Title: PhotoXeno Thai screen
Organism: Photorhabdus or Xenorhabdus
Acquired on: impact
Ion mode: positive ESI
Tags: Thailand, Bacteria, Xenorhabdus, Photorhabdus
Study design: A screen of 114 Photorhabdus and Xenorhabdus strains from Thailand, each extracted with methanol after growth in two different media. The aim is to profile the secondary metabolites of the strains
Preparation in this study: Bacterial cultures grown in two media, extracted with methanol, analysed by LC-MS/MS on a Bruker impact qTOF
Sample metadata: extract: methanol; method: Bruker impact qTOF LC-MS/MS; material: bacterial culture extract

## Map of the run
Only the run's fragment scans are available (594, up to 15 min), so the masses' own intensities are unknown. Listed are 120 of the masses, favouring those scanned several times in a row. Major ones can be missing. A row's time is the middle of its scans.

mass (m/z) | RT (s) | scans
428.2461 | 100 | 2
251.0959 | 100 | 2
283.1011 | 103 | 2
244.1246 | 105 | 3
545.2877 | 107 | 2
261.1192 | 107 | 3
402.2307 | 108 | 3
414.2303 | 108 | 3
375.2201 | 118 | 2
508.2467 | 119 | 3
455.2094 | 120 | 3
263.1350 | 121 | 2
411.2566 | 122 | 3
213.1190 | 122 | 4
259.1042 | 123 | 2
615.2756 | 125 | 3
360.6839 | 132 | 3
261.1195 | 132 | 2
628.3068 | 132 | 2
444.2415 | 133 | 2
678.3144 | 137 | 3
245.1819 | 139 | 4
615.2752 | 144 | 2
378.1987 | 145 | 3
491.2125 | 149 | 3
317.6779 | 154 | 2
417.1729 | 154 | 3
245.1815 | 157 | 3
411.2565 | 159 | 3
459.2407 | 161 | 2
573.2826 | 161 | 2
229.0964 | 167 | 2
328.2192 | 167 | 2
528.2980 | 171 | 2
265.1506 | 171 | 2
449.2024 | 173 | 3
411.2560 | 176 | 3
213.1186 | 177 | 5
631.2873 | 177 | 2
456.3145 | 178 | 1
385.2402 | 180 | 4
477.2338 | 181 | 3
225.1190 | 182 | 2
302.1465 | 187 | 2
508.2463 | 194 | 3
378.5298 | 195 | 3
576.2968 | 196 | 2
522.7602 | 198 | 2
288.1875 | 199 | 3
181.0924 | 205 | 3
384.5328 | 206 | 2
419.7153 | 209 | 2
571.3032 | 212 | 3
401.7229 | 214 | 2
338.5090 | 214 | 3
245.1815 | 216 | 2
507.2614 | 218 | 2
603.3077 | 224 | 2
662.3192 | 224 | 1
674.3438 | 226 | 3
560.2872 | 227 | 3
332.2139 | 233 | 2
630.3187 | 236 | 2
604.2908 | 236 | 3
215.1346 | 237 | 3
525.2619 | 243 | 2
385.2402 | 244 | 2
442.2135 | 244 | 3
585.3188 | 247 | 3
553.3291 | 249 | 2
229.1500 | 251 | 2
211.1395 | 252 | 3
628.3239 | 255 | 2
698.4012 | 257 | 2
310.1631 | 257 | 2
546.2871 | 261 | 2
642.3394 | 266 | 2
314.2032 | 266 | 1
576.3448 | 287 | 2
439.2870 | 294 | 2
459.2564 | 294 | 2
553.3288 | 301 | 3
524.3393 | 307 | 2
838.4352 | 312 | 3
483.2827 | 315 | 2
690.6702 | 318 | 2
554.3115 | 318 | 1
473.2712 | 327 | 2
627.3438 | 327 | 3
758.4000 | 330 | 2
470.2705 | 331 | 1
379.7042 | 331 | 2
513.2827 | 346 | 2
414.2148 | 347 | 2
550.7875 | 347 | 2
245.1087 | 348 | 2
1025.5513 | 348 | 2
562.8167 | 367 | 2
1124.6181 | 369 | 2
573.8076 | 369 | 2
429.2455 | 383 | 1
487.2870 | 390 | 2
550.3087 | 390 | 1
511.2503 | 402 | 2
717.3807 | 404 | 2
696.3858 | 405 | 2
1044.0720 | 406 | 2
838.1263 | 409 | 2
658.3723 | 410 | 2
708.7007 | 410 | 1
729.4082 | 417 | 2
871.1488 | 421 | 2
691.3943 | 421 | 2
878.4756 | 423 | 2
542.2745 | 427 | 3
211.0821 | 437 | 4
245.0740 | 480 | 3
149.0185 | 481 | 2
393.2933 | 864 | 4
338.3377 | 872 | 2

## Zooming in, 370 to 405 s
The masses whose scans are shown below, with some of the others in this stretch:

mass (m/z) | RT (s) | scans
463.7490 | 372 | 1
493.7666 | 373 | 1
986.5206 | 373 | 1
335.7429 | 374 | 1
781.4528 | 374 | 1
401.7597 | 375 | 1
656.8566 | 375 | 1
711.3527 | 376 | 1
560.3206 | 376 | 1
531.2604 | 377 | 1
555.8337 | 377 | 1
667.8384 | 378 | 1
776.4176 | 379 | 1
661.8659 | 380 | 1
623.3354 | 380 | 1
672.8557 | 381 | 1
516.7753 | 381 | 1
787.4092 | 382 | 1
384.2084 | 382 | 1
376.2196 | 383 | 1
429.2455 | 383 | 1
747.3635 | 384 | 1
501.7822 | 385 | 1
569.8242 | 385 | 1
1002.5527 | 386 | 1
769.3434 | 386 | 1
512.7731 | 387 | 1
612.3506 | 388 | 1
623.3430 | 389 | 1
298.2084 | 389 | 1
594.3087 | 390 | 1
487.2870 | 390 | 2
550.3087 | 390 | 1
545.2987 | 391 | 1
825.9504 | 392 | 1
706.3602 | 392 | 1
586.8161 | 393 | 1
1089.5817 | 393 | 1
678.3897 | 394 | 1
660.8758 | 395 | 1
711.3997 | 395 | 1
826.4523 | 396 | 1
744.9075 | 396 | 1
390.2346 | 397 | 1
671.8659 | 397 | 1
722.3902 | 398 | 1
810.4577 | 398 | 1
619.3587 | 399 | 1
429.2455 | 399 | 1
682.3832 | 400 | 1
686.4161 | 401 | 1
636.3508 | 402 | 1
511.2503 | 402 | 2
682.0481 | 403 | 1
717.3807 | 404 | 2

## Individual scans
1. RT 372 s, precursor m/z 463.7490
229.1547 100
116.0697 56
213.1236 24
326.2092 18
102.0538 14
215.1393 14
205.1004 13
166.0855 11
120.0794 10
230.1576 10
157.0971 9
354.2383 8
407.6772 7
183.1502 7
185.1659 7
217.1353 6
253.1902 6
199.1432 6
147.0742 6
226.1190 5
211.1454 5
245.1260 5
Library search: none. Formula: undetermined. Small ions: 147.0742 C5H11N2O3+, 116.0697 C5H10NO2+, 102.0538 C4H8NO2+.

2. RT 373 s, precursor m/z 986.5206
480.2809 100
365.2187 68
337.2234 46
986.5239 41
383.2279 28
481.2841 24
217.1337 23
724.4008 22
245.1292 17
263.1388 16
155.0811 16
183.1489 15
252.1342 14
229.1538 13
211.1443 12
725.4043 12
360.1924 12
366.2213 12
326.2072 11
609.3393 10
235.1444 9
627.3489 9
Tentatively CCC(C)C(NC(=O)C1CCCN1C(=O)CNC(=O)C1CCCN1C(=O)C(Cc1ccccc1)NC(=O)C1CCCN1C(=O)C(Cc1ccc(O)cc1)NC(=O)C(N)C(C)C)C(=O)N1CCCC1C(=O)O or a related isomer (C51H71N9O11, [M+H]+).
Peak formulas, by exact mass:
  155.0811 C7H11N2O2+
  211.1443 C11H19N2O2+
  217.1337 C13H17N2O+
  986.5239 C51H72N9O11+ (precursor)

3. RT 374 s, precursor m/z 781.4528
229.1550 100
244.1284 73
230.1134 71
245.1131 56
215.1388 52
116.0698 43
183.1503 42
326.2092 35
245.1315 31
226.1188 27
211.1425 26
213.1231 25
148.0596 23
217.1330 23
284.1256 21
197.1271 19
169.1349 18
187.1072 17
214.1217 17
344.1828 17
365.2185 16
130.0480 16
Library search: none. Formula: undetermined. Small ions: 116.0698 C5H10NO2+.

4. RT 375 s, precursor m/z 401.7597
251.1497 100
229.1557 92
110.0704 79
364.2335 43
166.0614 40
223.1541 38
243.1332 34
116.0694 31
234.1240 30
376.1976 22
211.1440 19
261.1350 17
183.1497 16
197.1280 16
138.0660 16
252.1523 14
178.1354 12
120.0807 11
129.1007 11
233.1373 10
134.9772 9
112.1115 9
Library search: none. Formula: undetermined. Small ions: 116.0694 C5H10NO2+, 112.1115 C7H14N+.

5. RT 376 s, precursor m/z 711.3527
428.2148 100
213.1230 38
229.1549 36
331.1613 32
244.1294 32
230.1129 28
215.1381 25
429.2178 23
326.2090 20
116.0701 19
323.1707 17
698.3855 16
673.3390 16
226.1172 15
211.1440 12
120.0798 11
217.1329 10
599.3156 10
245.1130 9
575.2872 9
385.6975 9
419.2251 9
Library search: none. Formula: undetermined. Small ions: 116.0701 C5H10NO2+.

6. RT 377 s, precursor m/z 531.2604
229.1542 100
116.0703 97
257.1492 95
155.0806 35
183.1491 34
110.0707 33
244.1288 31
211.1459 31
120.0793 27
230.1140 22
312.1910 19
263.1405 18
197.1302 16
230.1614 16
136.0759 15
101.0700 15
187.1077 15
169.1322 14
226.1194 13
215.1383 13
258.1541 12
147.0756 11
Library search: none. Formula: undetermined. Small ions: 116.0703 C5H10NO2+, 101.0700 C4H9N2O+.

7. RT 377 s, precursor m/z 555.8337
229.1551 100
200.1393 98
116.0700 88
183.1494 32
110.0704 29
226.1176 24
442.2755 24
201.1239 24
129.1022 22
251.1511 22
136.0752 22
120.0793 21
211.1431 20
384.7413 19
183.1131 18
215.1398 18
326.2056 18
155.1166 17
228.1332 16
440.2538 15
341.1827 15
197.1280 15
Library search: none. Formula: undetermined. Small ions: 116.0700 C5H10NO2+.

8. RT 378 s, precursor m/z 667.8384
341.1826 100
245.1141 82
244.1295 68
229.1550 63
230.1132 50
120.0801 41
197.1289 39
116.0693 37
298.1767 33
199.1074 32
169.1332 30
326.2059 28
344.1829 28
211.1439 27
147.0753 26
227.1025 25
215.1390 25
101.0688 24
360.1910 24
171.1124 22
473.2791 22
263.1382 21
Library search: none. Formula: undetermined. Small ions: 116.0693 C5H10NO2+, 101.0688 C4H9N2O+.

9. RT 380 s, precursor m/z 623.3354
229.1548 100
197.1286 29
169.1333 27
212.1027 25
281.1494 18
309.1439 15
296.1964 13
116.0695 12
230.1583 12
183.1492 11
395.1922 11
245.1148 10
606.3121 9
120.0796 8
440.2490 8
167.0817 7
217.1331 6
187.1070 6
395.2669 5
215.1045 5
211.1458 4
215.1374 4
Likely formula C29H46N6O9 ([M+H]+, ion C29H47N6O9+). A better scan would help confirm this.
Peak formulas, by exact mass:
  116.0695 C5H10NO2+
  167.0817 C8H11N2O2+
  169.1333 C9H17N2O+
  187.1070 C8H15N2O3+
  197.1286 C10H17N2O2+
  211.1458 C16H19+
  212.1027 C9H14N3O3+
  217.1331 C13H17N2O+
  395.1922 C18H27N4O6+
  606.3121 C29H44N5O9+ (NH3 lost)

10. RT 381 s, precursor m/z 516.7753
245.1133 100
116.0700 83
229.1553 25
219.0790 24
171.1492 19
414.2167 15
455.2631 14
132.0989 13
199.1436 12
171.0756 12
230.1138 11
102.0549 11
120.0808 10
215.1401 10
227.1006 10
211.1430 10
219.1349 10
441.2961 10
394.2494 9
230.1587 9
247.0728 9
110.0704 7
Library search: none. Formula: undetermined. Small ions: 116.0700 C5H10NO2+, 102.0549 C4H8NO2+.

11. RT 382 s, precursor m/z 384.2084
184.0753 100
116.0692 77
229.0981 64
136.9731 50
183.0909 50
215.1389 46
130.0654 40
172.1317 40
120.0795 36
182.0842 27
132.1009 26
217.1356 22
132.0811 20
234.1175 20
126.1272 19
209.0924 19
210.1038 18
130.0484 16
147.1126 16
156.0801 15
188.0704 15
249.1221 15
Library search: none. Formula: undetermined. Small ions: 126.1272 C8H16N+, 116.0692 C5H10NO2+.

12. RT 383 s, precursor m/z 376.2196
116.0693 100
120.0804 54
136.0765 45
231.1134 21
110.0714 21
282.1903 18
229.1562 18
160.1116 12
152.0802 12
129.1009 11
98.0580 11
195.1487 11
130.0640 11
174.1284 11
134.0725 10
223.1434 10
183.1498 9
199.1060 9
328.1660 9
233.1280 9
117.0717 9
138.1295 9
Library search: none. Formula candidates: C20H30N3O4+ 0.12. Small ions: 116.0693 C5H10NO2+.

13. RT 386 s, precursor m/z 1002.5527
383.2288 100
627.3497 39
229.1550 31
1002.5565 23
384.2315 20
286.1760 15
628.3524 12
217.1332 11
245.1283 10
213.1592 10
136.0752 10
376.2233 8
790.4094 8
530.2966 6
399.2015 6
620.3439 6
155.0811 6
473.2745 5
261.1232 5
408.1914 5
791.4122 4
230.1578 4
Likely formula C52H75N9O11 ([M+H]+, ion C52H76N9O11+).
Peak formulas, by exact mass:
  136.0752 C8H10NO+
  155.0811 C7H11N2O2+
  213.1592 C11H21N2O2+
  217.1332 C13H17N2O+
  1002.5565 C52H76N9O11+ (precursor)

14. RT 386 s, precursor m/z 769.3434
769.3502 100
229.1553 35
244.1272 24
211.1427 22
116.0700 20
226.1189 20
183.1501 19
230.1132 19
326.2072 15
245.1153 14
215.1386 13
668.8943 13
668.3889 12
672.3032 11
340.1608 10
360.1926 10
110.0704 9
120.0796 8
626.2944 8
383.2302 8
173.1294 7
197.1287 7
Likely formula C39H50N6O9 ([M+Na]+, ion C39H50N6NaO9+). Another ion of the same compound would help confirm this.
Peak formulas, by exact mass:
  110.0704 C5H8N3+
  116.0700 C5H10NO2+
  769.3502 C39H50N6NaO9+ (precursor)

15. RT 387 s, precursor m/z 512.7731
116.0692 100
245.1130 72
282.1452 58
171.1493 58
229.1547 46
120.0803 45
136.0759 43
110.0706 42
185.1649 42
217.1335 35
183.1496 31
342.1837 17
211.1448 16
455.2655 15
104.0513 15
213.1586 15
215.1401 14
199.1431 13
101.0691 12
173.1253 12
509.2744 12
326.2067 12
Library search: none. Formula: undetermined. Small ions: 116.0692 C5H10NO2+, 101.0691 C4H9N2O+.

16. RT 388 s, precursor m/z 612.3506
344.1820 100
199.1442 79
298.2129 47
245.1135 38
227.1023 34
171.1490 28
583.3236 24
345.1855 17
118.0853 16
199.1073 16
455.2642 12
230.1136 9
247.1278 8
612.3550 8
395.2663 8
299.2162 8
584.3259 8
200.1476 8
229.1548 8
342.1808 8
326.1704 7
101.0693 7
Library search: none. Formula: undetermined. Small ions: 118.0853 C5H12NO2+, 101.0693 C4H9N2O+.

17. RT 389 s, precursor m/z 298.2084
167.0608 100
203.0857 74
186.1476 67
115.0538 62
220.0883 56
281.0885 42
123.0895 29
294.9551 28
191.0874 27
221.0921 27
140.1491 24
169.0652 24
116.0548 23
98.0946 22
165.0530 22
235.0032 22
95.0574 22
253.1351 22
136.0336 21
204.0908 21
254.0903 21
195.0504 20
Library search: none. Formula: undetermined. Small ions: 98.0946 C6H12N+.

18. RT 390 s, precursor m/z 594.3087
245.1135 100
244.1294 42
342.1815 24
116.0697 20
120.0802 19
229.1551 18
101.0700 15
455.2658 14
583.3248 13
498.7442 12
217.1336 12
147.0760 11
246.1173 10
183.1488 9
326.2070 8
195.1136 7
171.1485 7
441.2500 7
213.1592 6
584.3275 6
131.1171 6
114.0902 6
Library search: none. Formula: undetermined. Small ions: 116.0697 C5H10NO2+, 101.0700 C4H9N2O+.

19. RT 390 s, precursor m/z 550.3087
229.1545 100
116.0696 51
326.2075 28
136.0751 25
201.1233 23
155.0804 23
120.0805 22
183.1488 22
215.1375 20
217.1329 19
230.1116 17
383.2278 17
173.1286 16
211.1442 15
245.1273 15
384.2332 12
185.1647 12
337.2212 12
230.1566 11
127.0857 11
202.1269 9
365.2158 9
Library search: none. Formula: undetermined. Small ions: 116.0696 C5H10NO2+.

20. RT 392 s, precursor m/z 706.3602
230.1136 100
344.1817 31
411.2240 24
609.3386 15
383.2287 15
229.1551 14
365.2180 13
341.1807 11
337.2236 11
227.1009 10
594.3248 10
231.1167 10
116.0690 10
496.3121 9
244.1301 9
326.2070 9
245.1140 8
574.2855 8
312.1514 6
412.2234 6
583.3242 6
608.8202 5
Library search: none. Formula candidates: C33H56NO15+ 0.19. Small ions: 116.0690 C5H10NO2+.

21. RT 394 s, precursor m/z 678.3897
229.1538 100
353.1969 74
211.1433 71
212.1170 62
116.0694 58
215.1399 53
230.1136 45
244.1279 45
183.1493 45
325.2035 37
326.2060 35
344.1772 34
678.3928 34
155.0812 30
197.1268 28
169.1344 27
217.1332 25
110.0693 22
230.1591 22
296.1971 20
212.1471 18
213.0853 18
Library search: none. Formula: undetermined. Small ions: 169.1344 C9H17N2O+, 116.0694 C5H10NO2+.

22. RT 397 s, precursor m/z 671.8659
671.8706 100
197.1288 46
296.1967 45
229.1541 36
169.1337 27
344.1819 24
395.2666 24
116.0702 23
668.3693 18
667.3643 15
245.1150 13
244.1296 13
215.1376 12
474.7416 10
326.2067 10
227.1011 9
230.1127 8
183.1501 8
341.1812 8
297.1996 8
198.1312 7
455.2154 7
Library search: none. Formula: undetermined. Small ions: 116.0702 C5H10NO2+.

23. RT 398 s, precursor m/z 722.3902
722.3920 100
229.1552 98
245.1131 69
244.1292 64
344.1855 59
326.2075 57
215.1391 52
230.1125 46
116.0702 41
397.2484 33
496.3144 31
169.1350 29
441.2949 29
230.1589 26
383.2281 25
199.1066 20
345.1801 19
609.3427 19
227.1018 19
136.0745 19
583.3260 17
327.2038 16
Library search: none. Formula: undetermined. Small ions: 116.0702 C5H10NO2+.

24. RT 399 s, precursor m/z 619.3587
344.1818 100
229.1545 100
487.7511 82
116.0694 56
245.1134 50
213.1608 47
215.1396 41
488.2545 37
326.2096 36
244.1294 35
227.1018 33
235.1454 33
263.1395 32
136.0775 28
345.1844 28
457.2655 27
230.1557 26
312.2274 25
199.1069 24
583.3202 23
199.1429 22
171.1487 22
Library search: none. Formula: undetermined. Small ions: 116.0694 C5H10NO2+.

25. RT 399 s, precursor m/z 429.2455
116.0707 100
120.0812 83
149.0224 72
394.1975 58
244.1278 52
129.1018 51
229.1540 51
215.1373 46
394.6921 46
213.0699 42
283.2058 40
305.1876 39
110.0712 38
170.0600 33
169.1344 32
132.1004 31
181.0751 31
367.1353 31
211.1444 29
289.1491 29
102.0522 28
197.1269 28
Likely formula C23H32N4O4 ([M+H]+, ion C23H33N4O4+). A better scan would help confirm this.
Peak formulas, by exact mass:
  110.0712 C5H8N3+
  116.0707 C5H10NO2+
  132.1004 C6H14NO2+
  149.0224 C8H5O3+
  169.1344 C9H17N2O+
  170.0600 C11H8NO+
  181.0751 C12H9N2+
  197.1269 C10H17N2O2+
  213.0699 C17H9+
  283.2058 C20H27O+

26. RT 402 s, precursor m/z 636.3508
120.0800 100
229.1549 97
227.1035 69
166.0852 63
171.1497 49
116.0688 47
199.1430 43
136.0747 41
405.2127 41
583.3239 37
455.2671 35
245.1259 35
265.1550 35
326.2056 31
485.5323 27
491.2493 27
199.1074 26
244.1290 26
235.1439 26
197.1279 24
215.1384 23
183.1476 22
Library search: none. Formula: undetermined. Small ions: 116.0688 C5H10NO2+.

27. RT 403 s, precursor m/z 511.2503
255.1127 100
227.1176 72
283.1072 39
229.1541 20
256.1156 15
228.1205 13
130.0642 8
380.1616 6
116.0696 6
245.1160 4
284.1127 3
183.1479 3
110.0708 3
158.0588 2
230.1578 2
Likely formula C27H34N4O6 ([M+H]+, ion C27H35N4O6+).
Peak formulas, by exact mass:
  116.0696 C5H10NO2+
  130.0642 C9H8N+
  227.1176 C14H15N2O+
  245.1160 C15H17O3+
  283.1072 C16H15N2O3+

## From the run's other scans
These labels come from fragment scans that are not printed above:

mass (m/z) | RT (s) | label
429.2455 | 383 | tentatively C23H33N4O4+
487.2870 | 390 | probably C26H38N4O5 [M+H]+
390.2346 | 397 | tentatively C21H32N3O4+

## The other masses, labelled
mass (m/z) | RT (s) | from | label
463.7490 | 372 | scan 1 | no label
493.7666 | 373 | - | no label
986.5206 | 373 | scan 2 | tentatively CCC(C)C(NC(=O)C1CCCN1C(=O)CNC(=O)C1CCCN1C(=O)C(Cc1ccccc1)NC(=O)C1CCCN1C(=O)C(Cc1ccc(O)cc1)NC(=O)C(N)C(C)C)C(=O)N1CCCC1C(=O)O or an isomer, C51H71N9O11 [M+H]+
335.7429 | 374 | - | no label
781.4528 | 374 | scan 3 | no label
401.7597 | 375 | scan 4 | no label
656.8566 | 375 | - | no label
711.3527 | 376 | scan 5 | no label
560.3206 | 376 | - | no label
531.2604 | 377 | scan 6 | no label
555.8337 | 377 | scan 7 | no label
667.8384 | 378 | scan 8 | no label
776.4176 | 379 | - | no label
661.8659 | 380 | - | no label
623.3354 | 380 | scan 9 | probably C29H46N6O9 [M+H]+
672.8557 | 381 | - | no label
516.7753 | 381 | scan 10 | no label
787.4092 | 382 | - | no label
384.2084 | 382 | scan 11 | no label
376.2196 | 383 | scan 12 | no label
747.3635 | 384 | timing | probably [M+H]+ of the molecule that gives 769.3434 (C39H50N6O9)
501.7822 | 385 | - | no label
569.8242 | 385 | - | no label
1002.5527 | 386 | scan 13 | probably C52H75N9O11 [M+H]+
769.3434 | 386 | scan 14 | probably C39H50N6O9 [M+Na]+
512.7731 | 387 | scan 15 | no label
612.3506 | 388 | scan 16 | no label
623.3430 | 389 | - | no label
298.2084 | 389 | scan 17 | no label
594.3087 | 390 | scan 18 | no label
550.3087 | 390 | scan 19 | no label
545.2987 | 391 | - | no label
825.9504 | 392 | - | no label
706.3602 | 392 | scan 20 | no label
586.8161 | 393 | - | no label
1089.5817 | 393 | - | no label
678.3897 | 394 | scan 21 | no label
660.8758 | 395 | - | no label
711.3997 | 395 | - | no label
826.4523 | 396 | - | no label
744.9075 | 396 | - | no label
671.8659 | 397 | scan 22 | no label
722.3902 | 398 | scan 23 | no label
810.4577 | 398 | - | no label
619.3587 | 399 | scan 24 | no label
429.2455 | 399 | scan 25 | probably C23H32N4O4 [M+H]+
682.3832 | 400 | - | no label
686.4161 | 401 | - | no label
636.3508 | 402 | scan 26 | no label
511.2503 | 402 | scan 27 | probably C27H34N4O6 [M+H]+
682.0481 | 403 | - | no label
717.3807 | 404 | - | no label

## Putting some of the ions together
- At 386 s, 2 masses probably come from one molecule, C39H50N6O9: 769.3434 [M+Na]+ and 747.3635 [M+H]+.